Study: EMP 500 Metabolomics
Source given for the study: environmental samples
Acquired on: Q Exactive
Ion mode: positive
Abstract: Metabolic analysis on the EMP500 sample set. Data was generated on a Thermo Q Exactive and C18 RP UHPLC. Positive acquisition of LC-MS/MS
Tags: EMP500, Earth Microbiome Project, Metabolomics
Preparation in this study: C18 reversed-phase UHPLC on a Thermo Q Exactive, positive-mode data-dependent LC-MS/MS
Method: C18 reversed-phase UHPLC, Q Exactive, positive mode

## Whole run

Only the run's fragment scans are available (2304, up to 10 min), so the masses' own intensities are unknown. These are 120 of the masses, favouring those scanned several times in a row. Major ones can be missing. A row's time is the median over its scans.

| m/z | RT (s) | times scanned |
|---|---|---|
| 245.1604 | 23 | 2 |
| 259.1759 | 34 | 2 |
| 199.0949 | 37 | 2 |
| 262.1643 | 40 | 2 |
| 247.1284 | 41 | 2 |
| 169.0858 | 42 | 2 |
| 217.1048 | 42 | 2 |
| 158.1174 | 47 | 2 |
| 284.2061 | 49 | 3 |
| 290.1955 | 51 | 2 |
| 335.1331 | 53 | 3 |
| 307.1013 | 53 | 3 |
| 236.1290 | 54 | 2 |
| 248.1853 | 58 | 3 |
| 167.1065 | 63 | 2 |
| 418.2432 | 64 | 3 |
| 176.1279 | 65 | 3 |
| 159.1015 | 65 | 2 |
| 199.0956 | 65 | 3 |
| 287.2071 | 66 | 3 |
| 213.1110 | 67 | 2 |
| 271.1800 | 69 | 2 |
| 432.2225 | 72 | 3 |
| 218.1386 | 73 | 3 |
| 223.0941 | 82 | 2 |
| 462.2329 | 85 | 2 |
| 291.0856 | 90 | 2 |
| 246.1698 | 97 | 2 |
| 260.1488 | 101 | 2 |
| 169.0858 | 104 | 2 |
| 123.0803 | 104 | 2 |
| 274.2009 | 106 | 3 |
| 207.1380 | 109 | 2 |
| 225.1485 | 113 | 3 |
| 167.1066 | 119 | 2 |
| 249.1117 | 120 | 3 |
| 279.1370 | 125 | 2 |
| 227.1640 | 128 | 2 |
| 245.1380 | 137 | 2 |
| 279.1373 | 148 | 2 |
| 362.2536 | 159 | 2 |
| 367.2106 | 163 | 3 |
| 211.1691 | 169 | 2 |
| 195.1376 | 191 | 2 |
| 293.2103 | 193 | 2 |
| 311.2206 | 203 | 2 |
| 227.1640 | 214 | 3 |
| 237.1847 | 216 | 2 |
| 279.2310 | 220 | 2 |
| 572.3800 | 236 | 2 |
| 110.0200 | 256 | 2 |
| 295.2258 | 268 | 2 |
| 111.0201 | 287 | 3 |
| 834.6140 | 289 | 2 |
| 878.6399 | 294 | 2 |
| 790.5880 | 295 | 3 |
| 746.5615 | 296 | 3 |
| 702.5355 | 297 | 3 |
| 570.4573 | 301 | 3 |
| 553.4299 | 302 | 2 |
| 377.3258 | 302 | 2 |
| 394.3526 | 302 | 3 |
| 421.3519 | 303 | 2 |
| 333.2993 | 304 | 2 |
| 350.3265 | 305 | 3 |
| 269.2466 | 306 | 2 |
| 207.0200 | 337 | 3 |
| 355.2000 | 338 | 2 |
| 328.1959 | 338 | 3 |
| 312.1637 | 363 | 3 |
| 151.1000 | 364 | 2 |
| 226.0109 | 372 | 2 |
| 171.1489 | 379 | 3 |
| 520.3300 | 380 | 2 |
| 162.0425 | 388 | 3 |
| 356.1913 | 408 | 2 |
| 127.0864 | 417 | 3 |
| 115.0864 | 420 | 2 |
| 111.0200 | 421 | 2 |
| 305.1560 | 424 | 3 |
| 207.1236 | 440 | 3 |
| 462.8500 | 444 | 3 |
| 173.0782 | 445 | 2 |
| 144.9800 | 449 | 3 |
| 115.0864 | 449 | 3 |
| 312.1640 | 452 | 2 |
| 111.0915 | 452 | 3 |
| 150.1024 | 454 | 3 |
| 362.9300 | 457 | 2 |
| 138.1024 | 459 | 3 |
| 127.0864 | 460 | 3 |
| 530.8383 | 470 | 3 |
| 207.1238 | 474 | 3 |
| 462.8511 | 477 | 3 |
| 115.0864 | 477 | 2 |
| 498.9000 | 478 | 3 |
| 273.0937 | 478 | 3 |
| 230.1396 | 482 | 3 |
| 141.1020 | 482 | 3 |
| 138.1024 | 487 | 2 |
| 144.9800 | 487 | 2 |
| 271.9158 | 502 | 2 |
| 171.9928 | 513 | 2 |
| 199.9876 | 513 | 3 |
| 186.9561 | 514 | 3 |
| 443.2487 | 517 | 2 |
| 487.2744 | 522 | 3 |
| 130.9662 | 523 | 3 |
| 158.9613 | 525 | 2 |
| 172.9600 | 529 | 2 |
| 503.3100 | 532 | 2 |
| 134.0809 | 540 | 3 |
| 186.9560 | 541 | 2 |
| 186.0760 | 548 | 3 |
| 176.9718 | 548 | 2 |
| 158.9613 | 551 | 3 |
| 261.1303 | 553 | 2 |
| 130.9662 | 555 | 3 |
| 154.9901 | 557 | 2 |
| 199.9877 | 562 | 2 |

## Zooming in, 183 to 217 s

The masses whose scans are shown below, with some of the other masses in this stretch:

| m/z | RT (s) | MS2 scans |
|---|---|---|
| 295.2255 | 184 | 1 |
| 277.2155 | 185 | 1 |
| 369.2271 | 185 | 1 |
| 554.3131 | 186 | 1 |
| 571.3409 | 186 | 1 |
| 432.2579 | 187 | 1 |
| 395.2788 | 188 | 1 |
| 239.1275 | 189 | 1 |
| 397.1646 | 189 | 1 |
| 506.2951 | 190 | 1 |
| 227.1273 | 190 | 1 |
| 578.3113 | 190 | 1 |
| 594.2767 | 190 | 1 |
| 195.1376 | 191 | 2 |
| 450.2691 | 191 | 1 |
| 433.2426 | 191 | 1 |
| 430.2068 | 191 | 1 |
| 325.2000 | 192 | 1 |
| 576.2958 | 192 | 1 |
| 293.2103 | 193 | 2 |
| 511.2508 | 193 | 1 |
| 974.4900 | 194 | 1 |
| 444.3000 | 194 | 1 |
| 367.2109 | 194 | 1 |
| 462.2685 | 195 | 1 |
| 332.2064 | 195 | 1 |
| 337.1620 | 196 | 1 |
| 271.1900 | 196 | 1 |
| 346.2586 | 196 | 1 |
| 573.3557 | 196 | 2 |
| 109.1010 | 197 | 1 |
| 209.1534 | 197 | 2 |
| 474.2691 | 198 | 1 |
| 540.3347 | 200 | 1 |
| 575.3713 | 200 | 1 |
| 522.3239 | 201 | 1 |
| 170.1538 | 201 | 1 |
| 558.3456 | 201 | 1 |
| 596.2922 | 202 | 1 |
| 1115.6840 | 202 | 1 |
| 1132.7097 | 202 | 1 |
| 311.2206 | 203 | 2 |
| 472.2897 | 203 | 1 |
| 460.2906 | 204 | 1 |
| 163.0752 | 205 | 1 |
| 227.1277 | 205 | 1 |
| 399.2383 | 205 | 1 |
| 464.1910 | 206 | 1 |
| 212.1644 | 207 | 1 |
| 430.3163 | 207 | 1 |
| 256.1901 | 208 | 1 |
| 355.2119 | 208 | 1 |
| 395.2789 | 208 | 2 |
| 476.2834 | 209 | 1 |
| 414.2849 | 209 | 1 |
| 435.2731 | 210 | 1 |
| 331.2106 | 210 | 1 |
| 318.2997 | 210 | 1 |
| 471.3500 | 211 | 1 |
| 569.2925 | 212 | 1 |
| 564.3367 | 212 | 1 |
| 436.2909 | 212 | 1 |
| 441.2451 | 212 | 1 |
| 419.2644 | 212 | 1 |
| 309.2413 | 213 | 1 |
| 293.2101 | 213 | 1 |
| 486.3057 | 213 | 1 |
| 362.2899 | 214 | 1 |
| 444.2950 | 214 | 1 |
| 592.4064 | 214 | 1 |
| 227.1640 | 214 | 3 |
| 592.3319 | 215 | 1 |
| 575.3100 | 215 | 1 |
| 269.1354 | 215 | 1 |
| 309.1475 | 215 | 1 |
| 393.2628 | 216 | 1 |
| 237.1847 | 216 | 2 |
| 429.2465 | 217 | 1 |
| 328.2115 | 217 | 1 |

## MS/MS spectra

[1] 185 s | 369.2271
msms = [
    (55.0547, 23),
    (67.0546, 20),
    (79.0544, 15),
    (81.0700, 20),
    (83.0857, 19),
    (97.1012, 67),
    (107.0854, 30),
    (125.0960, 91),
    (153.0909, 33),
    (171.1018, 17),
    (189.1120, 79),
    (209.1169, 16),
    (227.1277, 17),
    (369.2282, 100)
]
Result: Ion formula C20H33O6+; adduct and structure open.
Peaks:
  55.0547: C4H7+
  67.0546: C5H7+
  79.0544: C6H7+
  81.0700: C6H9+
  83.0857: C6H11+
  97.1012: C7H13+
  107.0854: C8H11+
  125.0960: C8H13O+
  153.0909: C9H13O2+
  171.1018: C9H15O3+ loss of C11H18O3
  189.1120: C9H17O4+ loss of C11H16O2
  209.1169: C12H17O3+ loss of C8H16O3
  227.1277: C12H19O4+ loss of C8H14O2
  369.2282: C20H33O6+ precursor

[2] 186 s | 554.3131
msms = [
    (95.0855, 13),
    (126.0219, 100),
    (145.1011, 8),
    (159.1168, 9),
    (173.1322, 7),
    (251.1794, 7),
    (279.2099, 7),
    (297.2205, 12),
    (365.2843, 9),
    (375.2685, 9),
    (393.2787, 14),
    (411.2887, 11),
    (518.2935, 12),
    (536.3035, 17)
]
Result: Ion formula probably C29H48NO7S+. Another ion of the same compound would help confirm this.
Peaks:
  95.0855: C7H11+
  126.0219: C2H8NO3S+
  145.1011: C11H13+
  159.1168: C12H15+
  173.1322: C13H17+
  251.1794: C19H23+
  279.2099: C21H27+
  297.2205: C21H29O+
  365.2843: C26H37O+
  375.2685: C27H35O+
  393.2787: C27H37O2+
  411.2887: C27H39O3+
  518.2935: C29H44NO5S+ loss of 2 H2O
  536.3035: C29H46NO6S+ loss of H2O

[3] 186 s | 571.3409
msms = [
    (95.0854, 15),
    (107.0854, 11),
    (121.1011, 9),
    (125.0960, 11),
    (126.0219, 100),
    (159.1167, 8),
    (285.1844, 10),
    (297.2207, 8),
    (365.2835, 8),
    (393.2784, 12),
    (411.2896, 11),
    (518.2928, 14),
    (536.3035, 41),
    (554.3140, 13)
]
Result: Ion formula probably C29H51N2O7S+.
Peaks:
  95.0854: C7H11+
  107.0854: C8H11+
  121.1011: C9H13+
  125.0960: C8H13O+
  126.0219: C2H8NO3S+
  159.1167: C12H15+
  285.1844: C19H25O2+
  297.2207: C21H29O+
  518.2928: C29H44NO5S+ loss of 2 H2O + NH3
  536.3035: C29H46NO6S+ loss of H2O + NH3
  554.3140: C29H48NO7S+ loss of NH3

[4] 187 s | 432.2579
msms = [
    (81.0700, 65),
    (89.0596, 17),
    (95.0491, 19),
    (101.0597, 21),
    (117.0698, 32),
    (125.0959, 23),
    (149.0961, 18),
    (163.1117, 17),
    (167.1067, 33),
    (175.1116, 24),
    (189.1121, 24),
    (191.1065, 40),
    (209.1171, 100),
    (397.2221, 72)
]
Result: Ion C21H38NO8+, likely [M+NH4]+ of C21H34O8; structure open.
Peaks:
  81.0700: C6H9+
  89.0596: C4H9O2+
  95.0491: C6H7O+
  101.0597: C5H9O2+
  117.0698: C9H9+
  125.0959: C8H13O+
  149.0961: C10H13O+
  163.1117: C11H15O+
  167.1067: C10H15O2+
  175.1116: C12H15O+
  189.1121: C9H17O4+
  191.1065: C12H15O2+
  209.1171: C12H17O3+
  397.2221: C21H33O7+ loss of H2O + NH3

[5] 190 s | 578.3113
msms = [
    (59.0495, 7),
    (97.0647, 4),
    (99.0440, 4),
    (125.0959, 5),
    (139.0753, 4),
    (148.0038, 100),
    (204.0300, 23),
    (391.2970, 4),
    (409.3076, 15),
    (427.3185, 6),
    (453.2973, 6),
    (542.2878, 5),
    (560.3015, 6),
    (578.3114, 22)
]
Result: Ion C29H49NNaO7S+, likely [M+Na]+ of C29H49NO7S; structure open.
Peaks:
  59.0495: C3H7O+
  97.0647: C6H9O+
  125.0959: C8H13O+
  409.3076: C26H42NaO2+ loss of C3H7NO5S
  453.2973: C27H42NaO4+ loss of C2H7NO3S
  560.3015: C29H47NNaO6S+ loss of H2O
  578.3114: C29H49NNaO7S+ precursor

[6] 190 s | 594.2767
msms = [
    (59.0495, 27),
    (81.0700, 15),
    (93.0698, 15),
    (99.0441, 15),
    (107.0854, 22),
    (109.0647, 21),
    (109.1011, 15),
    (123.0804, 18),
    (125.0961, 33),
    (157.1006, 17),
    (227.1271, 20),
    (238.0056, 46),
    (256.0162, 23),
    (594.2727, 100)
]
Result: Fragments with one fitting formula: 157.1006 C12H13+, 125.0961 C8H13O+, 123.0804 C8H11O+, 109.1011 C8H13+, 109.0647 C7H9O+, 107.0854 C8H11+, 99.0441 C5H7O2+, 93.0698 C7H9+, 81.0700 C6H9+, 59.0495 C3H7O+. No formula scored well. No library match.

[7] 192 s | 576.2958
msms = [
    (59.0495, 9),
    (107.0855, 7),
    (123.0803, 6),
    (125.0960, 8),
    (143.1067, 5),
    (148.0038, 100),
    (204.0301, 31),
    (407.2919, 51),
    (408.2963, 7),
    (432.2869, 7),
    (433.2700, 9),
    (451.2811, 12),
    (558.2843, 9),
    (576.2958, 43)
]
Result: Ion formula probably C29H47NNaO7S+.
Peaks:
  59.0495: C3H7O+
  107.0855: C8H11+
  123.0803: C8H11O+
  125.0960: C8H13O+
  143.1067: C8H15O2+
  407.2919: C26H40NaO2+ loss of C3H7NO5S
  451.2811: C27H40NaO4+ loss of C2H7NO3S
  558.2843: C29H45NNaO6S+ loss of H2O
  576.2958: C29H47NNaO7S+ precursor

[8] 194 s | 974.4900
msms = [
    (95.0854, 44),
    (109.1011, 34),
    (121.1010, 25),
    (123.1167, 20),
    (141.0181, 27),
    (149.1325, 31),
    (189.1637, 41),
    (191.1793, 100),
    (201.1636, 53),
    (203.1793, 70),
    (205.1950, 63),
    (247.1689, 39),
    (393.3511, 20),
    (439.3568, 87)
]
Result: Betavulgaroside III, CC1(C)CCC2(C(=O)OC3OC(CO)C(O)C(O)C3O)CCC3(C)C(=CCC4C5(C)CCC(OC6OC(C(=O)O)C(O)C(OC(OCC(=O)O)C(O)C(=O)O)C6O)C(C)(C)C5CCC43C)C2C1 or a close isomer (C47H72O20, [M+NH4]+). Likely class: Prenol lipids.
Ranked candidates for C47H72O20 [M+NH4]+:
  0.19 Betavulgaroside III, CC1(C)CCC2(C(=O)OC3OC(CO)C(O)C(O)C3O)CCC3(C)C(=CCC4C5(C)CCC(OC6OC(C(=O)O)C(O)C(OC(OCC(=O)O)C(O)C(=O)O)C6O)C(C)(C)C5CCC43C)C2C1
  0.81 other
Peaks:
  95.0854: C7H11+
  109.1011: C8H13+
  121.1010: C9H13+
  123.1167: C9H15+
  141.0181: C6H5O4+
  149.1325: C11H17+
  189.1637: C14H21+
  191.1793: C14H23+
  201.1636: C15H21+
  203.1793: C15H23+
  205.1950: C15H25+
  247.1689: C16H23O2+
  393.3511: C29H45+
  439.3568: C30H47O2+

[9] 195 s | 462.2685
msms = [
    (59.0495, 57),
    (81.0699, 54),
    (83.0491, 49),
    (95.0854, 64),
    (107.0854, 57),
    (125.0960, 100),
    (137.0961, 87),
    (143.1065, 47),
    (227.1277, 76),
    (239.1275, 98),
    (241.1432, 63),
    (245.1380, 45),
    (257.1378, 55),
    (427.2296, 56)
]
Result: Ion C22H40NO9+, likely [M+NH4]+ of C22H36O9; structure open.
Peaks:
  59.0495: C3H7O+
  81.0699: C6H9+
  83.0491: C5H7O+
  95.0854: C7H11+
  107.0854: C8H11+
  125.0960: C8H13O+
  137.0961: C9H13O+
  143.1065: C8H15O2+
  227.1277: C12H19O4+
  239.1275: C13H19O4+
  241.1432: C13H21O4+
  245.1380: C12H21O5+
  257.1378: C13H21O5+

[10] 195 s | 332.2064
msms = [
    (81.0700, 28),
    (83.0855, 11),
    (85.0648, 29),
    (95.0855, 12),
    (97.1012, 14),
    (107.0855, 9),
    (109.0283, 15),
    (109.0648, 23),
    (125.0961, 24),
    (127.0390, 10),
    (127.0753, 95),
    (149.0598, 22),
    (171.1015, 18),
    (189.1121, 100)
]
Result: Ion C16H30NO6+, likely [M+NH4]+ of C16H26O6; structure open.
Peaks:
  81.0700: C6H9+
  83.0855: C6H11+
  85.0648: C5H9O+
  95.0855: C7H11+
  97.1012: C7H13+
  107.0855: C8H11+
  109.0283: C6H5O2+
  109.0648: C7H9O+
  125.0961: C8H13O+
  127.0390: C6H7O3+
  127.0753: C7H11O2+
  149.0598: C9H9O2+
  171.1015: C9H15O3+ loss of C7H15NO3
  189.1121: C9H17O4+ loss of C7H13NO2

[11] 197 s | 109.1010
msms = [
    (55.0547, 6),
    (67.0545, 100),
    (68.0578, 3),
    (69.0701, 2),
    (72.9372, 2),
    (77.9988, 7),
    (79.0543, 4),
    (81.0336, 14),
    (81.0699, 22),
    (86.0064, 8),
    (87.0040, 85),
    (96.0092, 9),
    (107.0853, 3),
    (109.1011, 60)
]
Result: Ion formula C8H13+; adduct and structure open.
Peaks:
  55.0547: C4H7+ loss of C4H6
  67.0545: C5H7+ loss of C3H6
  81.0699: C6H9+ loss of C2H4
  109.1011: C8H13+ precursor

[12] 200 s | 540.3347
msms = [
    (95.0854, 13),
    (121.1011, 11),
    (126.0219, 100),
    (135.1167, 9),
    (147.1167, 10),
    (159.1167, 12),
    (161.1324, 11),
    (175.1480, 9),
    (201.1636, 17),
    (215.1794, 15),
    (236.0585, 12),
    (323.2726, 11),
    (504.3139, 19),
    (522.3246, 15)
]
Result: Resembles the [M+H-H2O]+ spectrum of (((7a,12b)-7,12-dihydroxy-24-oxocholan-24-yl)amino)ethanesulfonic acid (CC(CCC(=O)NCCS(=O)(=O)O)C1CCC2C3C(O)CC4CCCCC4(C)C3CC(O)C12C, m/z 482.2935); the precursor differs by +C3H6O. 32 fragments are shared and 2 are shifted. That gives C29H50NO6S+. The scaffold is a hypothesis.
Peaks:
  95.0854: C7H11+
  121.1011: C9H13+
  126.0219: C2H8NO3S+
  135.1167: C10H15+
  147.1167: C11H15+
  159.1167: C12H15+
  161.1324: C12H17+
  175.1480: C13H19+
  201.1636: C15H21+
  215.1794: C16H23+

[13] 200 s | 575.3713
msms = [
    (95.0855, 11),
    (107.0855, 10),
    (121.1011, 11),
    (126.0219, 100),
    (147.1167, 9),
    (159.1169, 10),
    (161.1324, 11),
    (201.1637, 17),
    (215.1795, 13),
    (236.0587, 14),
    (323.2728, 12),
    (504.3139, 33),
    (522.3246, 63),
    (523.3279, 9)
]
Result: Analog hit: Taurochenodeoxycholic acid | CC(CCC(=O)NCCS(=O)(=O)O)C1CCC2C3C(O)CC4CC(O)CCC4(C)C3CCC12C | [M+NH4]+ | delta +58.0419 | +C3H6O. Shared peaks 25, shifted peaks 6. Ion C29H55N2O7S+, neutral C29H51NO7S. The scaffold is a hypothesis.
Peaks:
  95.0855: C7H11+
  107.0855: C8H11+
  121.1011: C9H13+
  126.0219: C2H8NO3S+
  147.1167: C11H15+
  159.1169: C12H15+
  161.1324: C12H17+
  201.1637: C15H21+
  215.1795: C16H23+
  522.3246: C29H48NO5S+ loss of 2 H2O + NH3

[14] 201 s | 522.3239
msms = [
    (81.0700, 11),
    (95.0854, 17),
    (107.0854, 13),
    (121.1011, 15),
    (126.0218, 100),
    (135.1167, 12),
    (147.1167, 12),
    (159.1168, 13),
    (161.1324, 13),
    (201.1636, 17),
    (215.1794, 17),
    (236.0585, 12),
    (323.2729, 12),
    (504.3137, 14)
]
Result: Elutes with scan 13, and the two masses fit one molecule, C29H51NO7S, as [M+NH4]+ there and [M+H-2H2O]+ here. So this ion is probably C29H48NO5S+.
Peaks:
  81.0700: C6H9+
  95.0854: C7H11+
  107.0854: C8H11+
  121.1011: C9H13+
  126.0218: C2H8NO3S+
  135.1167: C10H15+
  147.1167: C11H15+
  159.1168: C12H15+
  161.1324: C12H17+
  201.1636: C15H21+
  215.1794: C16H23+
  323.2729: C24H35+ loss of C5H13NO5S

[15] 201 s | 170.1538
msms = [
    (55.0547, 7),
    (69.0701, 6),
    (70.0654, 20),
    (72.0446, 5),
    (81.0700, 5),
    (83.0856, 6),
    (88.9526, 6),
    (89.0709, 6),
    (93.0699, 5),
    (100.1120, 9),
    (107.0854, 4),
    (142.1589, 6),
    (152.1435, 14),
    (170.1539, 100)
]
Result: Ion formula C10H20NO+; adduct and structure open.
Peaks:
  55.0547: C4H7+ loss of C6H13NO
  69.0701: C5H9+ loss of C5H11NO
  70.0654: C4H8N+ loss of C6H12O
  72.0446: C3H6NO+ loss of C7H14
  81.0700: C6H9+ loss of C4H11NO
  83.0856: C6H11+ loss of C4H9NO
  93.0699: C7H9+
  100.1120: C6H14N+ loss of C4H6O
  107.0854: C8H11+
  142.1589: C9H20N+ loss of CO
  152.1435: C10H18N+ loss of H2O
  170.1539: C10H20NO+ precursor

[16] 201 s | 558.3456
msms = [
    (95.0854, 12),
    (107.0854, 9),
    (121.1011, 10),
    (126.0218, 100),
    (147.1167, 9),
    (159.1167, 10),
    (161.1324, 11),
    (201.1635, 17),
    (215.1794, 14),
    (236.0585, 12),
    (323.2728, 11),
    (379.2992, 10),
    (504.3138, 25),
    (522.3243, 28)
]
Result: Appears at about the same time as scan 13, and the two masses fit one molecule, C29H51NO7S, as [M+NH4]+ there and [M+H]+ here. The ion is then C29H52NO7S+.
Peaks:
  95.0854: C7H11+
  107.0854: C8H11+
  121.1011: C9H13+
  126.0218: C2H8NO3S+
  147.1167: C11H15+
  159.1167: C12H15+
  161.1324: C12H17+
  201.1635: C15H21+
  215.1794: C16H23+
  236.0585: C8H14NO5S+
  379.2992: C27H39O+
  504.3138: C29H46NO4S+ loss of 3 H2O
  522.3243: C29H48NO5S+ loss of 2 H2O

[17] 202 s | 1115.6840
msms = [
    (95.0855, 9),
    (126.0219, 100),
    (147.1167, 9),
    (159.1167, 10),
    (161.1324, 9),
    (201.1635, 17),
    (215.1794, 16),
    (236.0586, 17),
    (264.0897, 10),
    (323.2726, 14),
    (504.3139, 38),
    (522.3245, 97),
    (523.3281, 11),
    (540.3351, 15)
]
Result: Elutes with scan 13, and the two masses fit one molecule, C29H51NO7S, as [M+NH4]+ there and [2M+H]+ here. That would make the ion C58H103N2O14S2+.
Peaks:
  95.0855: C7H11+
  126.0219: C2H8NO3S+
  147.1167: C11H15+
  159.1167: C12H15+
  161.1324: C12H17+
  201.1635: C15H21+
  215.1794: C16H23+
  236.0586: C8H14NO5S+
  264.0897: C10H18NO5S+
  323.2726: C24H35+

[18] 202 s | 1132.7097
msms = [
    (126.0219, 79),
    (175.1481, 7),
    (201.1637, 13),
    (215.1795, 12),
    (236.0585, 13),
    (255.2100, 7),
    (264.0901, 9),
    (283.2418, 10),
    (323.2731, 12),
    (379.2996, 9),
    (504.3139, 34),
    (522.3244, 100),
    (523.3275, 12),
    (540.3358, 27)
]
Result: Appears at about the same time as scan 13, and together they fit one molecule, C29H51NO7S, as [M+NH4]+ there and [2M+NH4]+ here. That would make the ion C58H106N3O14S2+.
Peaks:
  126.0219: C2H8NO3S+
  175.1481: C13H19+
  201.1637: C15H21+
  215.1795: C16H23+
  236.0585: C8H14NO5S+
  255.2100: C19H27+
  264.0901: C10H18NO5S+
  283.2418: C21H31+
  323.2731: C24H35+

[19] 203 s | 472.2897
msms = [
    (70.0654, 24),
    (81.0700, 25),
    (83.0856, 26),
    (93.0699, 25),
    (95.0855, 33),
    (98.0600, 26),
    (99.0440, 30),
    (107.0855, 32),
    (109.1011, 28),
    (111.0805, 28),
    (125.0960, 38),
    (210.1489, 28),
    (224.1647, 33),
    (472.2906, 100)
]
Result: Ion formula C24H42NO8+; adduct and structure open.
Peaks:
  70.0654: C4H8N+
  81.0700: C6H9+
  83.0856: C6H11+
  93.0699: C7H9+
  95.0855: C7H11+
  98.0600: C5H8NO+
  99.0440: C5H7O2+
  107.0855: C8H11+
  109.1011: C8H13+
  111.0805: C7H11O+
  125.0960: C8H13O+
  210.1489: C12H20NO2+
  224.1647: C13H22NO2+
  472.2906: C24H42NO8+ precursor

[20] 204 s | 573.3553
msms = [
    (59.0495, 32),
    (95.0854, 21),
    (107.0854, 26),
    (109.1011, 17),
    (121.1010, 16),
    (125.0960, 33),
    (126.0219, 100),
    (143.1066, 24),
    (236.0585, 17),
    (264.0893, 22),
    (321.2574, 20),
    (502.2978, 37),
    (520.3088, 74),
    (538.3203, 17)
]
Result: Neutral losses: H2O + NH3 to 538.3203. Fragments with one fitting formula: 143.1066 C8H15O2+, 125.0960 C8H13O+, 121.1010 C9H13+, 109.1011 C8H13+, 107.0854 C8H11+, 95.0854 C7H11+, 59.0495 C3H7O+. No formula scored well. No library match. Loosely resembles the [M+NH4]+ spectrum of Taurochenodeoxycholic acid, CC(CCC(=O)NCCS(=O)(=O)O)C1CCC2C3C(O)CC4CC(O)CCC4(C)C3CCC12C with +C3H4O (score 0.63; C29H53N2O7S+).

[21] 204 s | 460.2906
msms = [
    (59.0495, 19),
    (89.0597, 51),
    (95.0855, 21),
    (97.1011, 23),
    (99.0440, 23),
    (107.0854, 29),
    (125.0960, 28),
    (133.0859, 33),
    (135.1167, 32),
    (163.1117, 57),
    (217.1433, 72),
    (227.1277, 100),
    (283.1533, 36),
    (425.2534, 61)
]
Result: Ion C23H42NO8+, likely [M+NH4]+ of C23H38O8; structure open.
Peaks:
  59.0495: C3H7O+
  89.0597: C4H9O2+
  95.0855: C7H11+
  97.1011: C7H13+
  99.0440: C5H7O2+
  107.0854: C8H11+
  125.0960: C8H13O+
  133.0859: C6H13O3+
  135.1167: C10H15+
  163.1117: C11H15O+
  217.1433: C11H21O4+
  227.1277: C12H19O4+
  283.1533: C15H23O5+ loss of C8H19NO3
  425.2534: C23H37O7+ loss of H2O + NH3

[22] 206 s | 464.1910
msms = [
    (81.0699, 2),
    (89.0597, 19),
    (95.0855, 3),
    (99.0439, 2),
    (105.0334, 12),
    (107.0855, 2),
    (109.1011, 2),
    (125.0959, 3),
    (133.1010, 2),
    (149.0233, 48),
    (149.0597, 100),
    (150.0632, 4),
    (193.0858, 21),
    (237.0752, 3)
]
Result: Ion C23H30NO9+, likely [M+NH4]+ of C23H26O9; structure open.
Ranked candidates for C23H26O9 [M+NH4]+:
  0.23 O=C(OCCOCCOC(=O)c1ccccc1C(=O)OCCOCCO)c1ccccc1 (in silico)
  0.77 other
Peaks:
  89.0597: C4H9O2+
  105.0334: C7H5O+
  149.0233: C8H5O3+
  149.0597: C9H9O2+
  193.0858: C11H13O3+

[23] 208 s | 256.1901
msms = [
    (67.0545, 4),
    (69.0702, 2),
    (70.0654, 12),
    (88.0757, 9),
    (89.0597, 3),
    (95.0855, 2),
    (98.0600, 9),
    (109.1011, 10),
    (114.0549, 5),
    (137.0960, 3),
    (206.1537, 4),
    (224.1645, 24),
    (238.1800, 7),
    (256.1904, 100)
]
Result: Ion formula C14H26NO3+; adduct and structure open.
Peaks:
  67.0545: C5H7+ loss of C9H19NO3
  69.0702: C5H9+ loss of C9H17NO3
  70.0654: C4H8N+ loss of C10H18O3
  88.0757: C4H10NO+ loss of C10H16O2
  95.0855: C7H11+ loss of C7H15NO3
  98.0600: C5H8NO+ loss of C9H18O2
  109.1011: C8H13+ loss of C6H13NO3
  114.0549: C5H8NO2+ loss of C9H18O
  137.0960: C9H13O+ loss of C5H13NO2
  206.1537: C13H20NO+
  224.1645: C13H22NO2+ loss of CH4O
  238.1800: C14H24NO2+ loss of H2O
  256.1904: C14H26NO3+ precursor

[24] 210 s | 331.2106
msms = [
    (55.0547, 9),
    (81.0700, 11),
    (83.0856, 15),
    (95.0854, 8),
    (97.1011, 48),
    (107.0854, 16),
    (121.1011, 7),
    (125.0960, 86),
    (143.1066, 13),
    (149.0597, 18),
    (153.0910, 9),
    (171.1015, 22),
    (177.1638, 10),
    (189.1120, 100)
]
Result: Ion C17H31O6+, likely [M+H]+ of C17H30O6; structure open.
Ranked candidates for C17H30O6 [M+H]+:
  0.10 O=C(O)CCCCCCCOC(=O)CCCCCCCC(=O)O (in silico)
  0.90 other
Peaks:
  55.0547: C4H7+
  81.0700: C6H9+
  83.0856: C6H11+
  95.0854: C7H11+
  97.1011: C7H13+
  107.0854: C8H11+
  121.1011: C9H13+
  125.0960: C8H13O+
  143.1066: C8H15O2+ loss of C9H16O4
  149.0597: C9H9O2+
  153.0910: C9H13O2+ loss of C8H18O4
  171.1015: C9H15O3+ loss of C8H16O3
  177.1638: C13H21+ loss of C4H10O6
  189.1120: C9H17O4+ loss of C8H14O2

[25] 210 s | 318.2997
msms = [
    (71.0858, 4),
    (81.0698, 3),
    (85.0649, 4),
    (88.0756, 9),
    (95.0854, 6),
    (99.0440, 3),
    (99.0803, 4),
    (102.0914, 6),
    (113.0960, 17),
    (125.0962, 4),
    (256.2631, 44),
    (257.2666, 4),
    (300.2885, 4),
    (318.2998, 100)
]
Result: Ion formula C18H40NO3+; adduct and structure open.
Peaks:
  71.0858: C5H11+
  81.0698: C6H9+
  85.0649: C5H9O+
  95.0854: C7H11+
  99.0440: C5H7O2+
  99.0803: C6H11O+
  113.0960: C7H13O+
  125.0962: C8H13O+
  256.2631: C16H34NO+ loss of C2H6O2
  300.2885: C18H38NO2+ loss of H2O
  318.2998: C18H40NO3+ precursor

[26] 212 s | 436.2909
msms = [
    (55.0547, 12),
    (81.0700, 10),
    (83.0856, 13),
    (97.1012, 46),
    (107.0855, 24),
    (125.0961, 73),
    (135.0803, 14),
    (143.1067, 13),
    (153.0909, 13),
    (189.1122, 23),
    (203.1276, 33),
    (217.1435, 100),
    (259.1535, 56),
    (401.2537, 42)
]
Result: Ion C21H42NO8+, likely [M+NH4]+ of C21H38O8; structure open.
Peaks:
  55.0547: C4H7+
  81.0700: C6H9+
  83.0856: C6H11+
  97.1012: C7H13+
  107.0855: C8H11+
  125.0961: C8H13O+
  135.0803: C9H11O+
  143.1067: C8H15O2+
  153.0909: C9H13O2+
  189.1122: C9H17O4+
  203.1276: C10H19O4+
  217.1435: C11H21O4+
  259.1535: C13H23O5+ loss of C8H19NO3
  401.2537: C21H37O7+ loss of H2O + NH3

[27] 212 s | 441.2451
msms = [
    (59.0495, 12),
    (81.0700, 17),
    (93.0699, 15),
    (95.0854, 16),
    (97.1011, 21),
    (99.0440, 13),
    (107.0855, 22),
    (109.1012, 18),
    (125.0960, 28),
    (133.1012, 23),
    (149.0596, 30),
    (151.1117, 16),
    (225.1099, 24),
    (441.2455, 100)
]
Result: Appears at about the same time as scan 26, and the two masses fit one molecule, C21H38O8, as [M+NH4]+ there and [M+Na]+ here. So this ion is probably C21H38NaO8+.
Peaks:
  59.0495: C3H7O+
  81.0700: C6H9+
  93.0699: C7H9+
  95.0854: C7H11+
  97.1011: C7H13+
  99.0440: C5H7O2+
  107.0855: C8H11+
  109.1012: C8H13+
  125.0960: C8H13O+
  133.1012: C10H13+
  149.0596: C9H9O2+
  151.1117: C10H15O+
  225.1099: C10H18NaO4+
  441.2455: C21H38NaO8+ precursor

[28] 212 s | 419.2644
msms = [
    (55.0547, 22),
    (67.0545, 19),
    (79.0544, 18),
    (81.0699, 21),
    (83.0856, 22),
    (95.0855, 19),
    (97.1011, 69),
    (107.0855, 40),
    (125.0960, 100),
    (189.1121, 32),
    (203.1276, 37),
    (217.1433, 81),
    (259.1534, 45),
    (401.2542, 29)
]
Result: Comes out with scan 26, and together they fit one molecule, C21H38O8, as [M+NH4]+ there and [M+H]+ here. So this ion is probably C21H39O8+.
Peaks:
  55.0547: C4H7+
  67.0545: C5H7+
  79.0544: C6H7+
  81.0699: C6H9+
  83.0856: C6H11+
  95.0855: C7H11+
  97.1011: C7H13+
  107.0855: C8H11+
  125.0960: C8H13O+
  189.1121: C9H17O4+
  203.1276: C10H19O4+
  217.1433: C11H21O4+
  259.1534: C13H23O5+ loss of C8H16O3
  401.2542: C21H37O7+ loss of H2O

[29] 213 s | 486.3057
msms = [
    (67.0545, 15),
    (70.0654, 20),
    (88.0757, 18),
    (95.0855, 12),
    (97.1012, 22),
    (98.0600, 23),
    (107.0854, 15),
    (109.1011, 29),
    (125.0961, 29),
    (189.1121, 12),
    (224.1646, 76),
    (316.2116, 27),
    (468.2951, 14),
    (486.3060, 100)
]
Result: Ion formula C25H44NO8+; adduct and structure open.
Peaks:
  67.0545: C5H7+
  70.0654: C4H8N+
  88.0757: C4H10NO+
  95.0855: C7H11+
  97.1012: C7H13+
  98.0600: C5H8NO+
  107.0854: C8H11+
  109.1011: C8H13+
  125.0961: C8H13O+
  189.1121: C9H17O4+
  224.1646: C13H22NO2+
  316.2116: C16H30NO5+ loss of C9H14O3
  468.2951: C25H42NO7+ loss of H2O
  486.3060: C25H44NO8+ precursor

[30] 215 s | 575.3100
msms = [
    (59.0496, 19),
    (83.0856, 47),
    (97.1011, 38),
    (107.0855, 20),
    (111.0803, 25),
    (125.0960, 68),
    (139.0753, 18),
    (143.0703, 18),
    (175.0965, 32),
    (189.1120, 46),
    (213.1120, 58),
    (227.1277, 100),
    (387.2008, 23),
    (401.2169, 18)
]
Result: Ion formula probably C30H49NaO7P+. Another ion of the same compound would help confirm this.
Peaks:
  59.0496: C3H7O+
  83.0856: C6H11+
  97.1011: C7H13+
  107.0855: C8H11+
  111.0803: C7H11O+
  125.0960: C8H13O+
  139.0753: C8H11O2+
  143.0703: C7H11O3+
  175.0965: C8H15O4+
  189.1120: C9H17O4+
  213.1120: C11H17O4+
  227.1277: C12H19O4+

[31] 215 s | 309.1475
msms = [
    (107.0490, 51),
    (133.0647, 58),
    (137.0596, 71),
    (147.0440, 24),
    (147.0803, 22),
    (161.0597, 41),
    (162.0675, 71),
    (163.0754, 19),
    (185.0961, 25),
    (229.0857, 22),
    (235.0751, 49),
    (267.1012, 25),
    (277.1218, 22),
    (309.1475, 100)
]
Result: Ion formula C20H21O3+; adduct and structure open.
Peaks:
  107.0490: C7H7O+
  133.0647: C9H9O+ loss of C11H12O2
  137.0596: C8H9O2+ loss of C12H12O
  147.0440: C9H7O2+ loss of C11H14O
  147.0803: C10H11O+ loss of C10H10O2
  161.0597: C10H9O2+ loss of C10H12O
  162.0675: C10H10O2+•
  163.0754: C10H11O2+ loss of C10H10O
  185.0961: C13H13O+ loss of C7H8O2
  229.0857: C14H13O3+ loss of C6H8
  235.0751: C16H11O2+ loss of C4H10O
  267.1012: C17H15O3+ loss of C3H6
  277.1218: C19H17O2+ loss of CH4O
  309.1475: C20H21O3+ precursor

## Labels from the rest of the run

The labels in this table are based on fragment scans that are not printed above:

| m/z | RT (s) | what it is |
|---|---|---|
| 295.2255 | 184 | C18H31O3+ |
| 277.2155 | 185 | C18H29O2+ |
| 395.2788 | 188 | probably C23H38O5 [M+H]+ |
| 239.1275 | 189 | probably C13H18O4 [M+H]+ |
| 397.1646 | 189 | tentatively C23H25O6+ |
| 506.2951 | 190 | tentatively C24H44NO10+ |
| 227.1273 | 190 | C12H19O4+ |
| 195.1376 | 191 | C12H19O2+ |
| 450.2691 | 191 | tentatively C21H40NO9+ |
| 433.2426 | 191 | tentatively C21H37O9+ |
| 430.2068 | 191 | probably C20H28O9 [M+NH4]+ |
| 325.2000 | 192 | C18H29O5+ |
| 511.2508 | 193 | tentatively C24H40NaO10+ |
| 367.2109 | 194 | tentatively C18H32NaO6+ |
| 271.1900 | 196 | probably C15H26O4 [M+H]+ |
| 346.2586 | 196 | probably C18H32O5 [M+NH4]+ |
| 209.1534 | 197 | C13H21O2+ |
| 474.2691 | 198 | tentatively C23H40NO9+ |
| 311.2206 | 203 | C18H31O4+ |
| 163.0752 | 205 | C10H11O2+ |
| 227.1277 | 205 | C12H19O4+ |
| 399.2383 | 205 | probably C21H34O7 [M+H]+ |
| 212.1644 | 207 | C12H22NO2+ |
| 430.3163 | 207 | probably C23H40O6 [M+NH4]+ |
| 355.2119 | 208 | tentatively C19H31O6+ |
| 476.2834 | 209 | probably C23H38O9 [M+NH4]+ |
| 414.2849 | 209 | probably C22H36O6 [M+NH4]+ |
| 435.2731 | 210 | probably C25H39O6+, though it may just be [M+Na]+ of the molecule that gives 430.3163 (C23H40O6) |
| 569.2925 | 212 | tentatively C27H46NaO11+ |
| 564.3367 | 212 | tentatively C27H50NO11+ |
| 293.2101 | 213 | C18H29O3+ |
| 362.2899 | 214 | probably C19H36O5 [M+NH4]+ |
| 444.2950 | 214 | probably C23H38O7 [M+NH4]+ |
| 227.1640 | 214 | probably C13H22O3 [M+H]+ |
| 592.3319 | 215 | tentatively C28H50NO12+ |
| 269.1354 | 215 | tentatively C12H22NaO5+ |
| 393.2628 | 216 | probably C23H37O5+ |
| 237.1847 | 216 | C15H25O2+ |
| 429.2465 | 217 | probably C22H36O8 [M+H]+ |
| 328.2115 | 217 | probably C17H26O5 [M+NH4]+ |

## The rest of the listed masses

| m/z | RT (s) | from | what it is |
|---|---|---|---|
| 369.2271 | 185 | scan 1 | C20H33O6+ |
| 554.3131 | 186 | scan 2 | tentatively C29H48NO7S+ |
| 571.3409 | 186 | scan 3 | tentatively C29H51N2O7S+ |
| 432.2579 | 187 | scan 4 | probably C21H34O8 [M+NH4]+ |
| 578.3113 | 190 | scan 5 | probably C29H49NO7S [M+Na]+ |
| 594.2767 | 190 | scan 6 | not assigned |
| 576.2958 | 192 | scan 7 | tentatively C29H47NNaO7S+ |
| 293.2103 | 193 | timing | probably [M+H-2H2O]+ of the molecule that gives 346.2586 (C18H32O5) |
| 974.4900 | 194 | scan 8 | Betavulgaroside III or an isomer, C47H72O20 [M+NH4]+ |
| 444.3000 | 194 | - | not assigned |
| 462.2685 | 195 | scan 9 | probably C22H36O9 [M+NH4]+ |
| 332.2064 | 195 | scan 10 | probably C16H26O6 [M+NH4]+ |
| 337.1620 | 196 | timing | probably [M+Na]+ of the molecule that gives 332.2064 (C16H26O6) |
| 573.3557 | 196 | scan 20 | not assigned |
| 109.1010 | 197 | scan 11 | C8H13+ |
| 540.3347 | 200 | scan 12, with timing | probably [M+H-H2O]+ of the molecule that gives 558.3456 (C29H51NO7S) |
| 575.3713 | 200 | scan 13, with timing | probably [M+NH4]+ of the molecule that gives 558.3456 (C29H51NO7S) |
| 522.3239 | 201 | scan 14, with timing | probably [M+H-2H2O]+ of the molecule that gives 558.3456 (C29H51NO7S) |
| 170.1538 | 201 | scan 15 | C10H20NO+ |
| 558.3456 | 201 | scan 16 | probably C29H51NO7S [M+H]+ |
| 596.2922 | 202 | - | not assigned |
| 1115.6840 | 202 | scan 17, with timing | probably [2M+H]+ of the molecule that gives 558.3456 (C29H51NO7S) |
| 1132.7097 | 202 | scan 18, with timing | probably [2M+NH4]+ of the molecule that gives 558.3456 (C29H51NO7S) |
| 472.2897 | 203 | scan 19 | C24H42NO8+ |
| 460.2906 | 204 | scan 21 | probably C23H38O8 [M+NH4]+ |
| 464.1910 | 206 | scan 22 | probably C23H26O9 [M+NH4]+ |
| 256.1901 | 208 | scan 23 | C14H26NO3+ |
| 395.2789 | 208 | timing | probably [M+H-H2O]+ of the molecule that gives 430.3163 (C23H40O6) |
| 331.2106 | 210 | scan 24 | probably C17H30O6 [M+H]+ |
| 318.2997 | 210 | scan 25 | C18H40NO3+ |
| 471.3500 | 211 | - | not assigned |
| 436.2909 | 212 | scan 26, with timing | probably [M+NH4]+ of the molecule that gives 419.2644 (C21H38O8) |
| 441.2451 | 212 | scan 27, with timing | probably [M+Na]+ of the molecule that gives 419.2644 (C21H38O8) |
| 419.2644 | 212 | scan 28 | probably C21H38O8 [M+H]+ |
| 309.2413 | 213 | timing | probably [M+H-2H2O]+ of the molecule that gives 362.2899 (C19H36O5) |
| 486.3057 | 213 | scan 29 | C25H44NO8+ |
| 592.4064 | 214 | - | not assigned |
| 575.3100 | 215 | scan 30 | tentatively C30H49NaO7P+ |
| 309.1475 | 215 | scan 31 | C20H21O3+ |

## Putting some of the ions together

- At 195 s, 2 masses probably come from one molecule, C16H26O6: 332.2064 [M+NH4]+ and 337.1620 [M+Na]+.
- At 196 s, 2 masses probably come from one molecule, C18H32O5: 346.2586 [M+NH4]+ and 293.2103 [M+H-2H2O]+.
- At 201 s, 6 masses probably come from one molecule, C29H51NO7S: 558.3456 [M+H]+, 575.3713 [M+NH4]+, 540.3347 [M+H-H2O]+, 522.3239 [M+H-2H2O]+, 1115.6840 [2M+H]+ and 1132.7097 [2M+NH4]+.
- At 207 s, 2 masses probably come from one molecule, C23H40O6: 430.3163 [M+NH4]+ and 395.2789 [M+H-H2O]+.
- At 212 s, 3 masses probably come from one molecule, C21H38O8: 419.2644 [M+H]+, 441.2451 [M+Na]+ and 436.2909 [M+NH4]+.
- At 214 s, 2 masses probably come from one molecule, C19H36O5: 362.2899 [M+NH4]+ and 309.2413 [M+H-2H2O]+.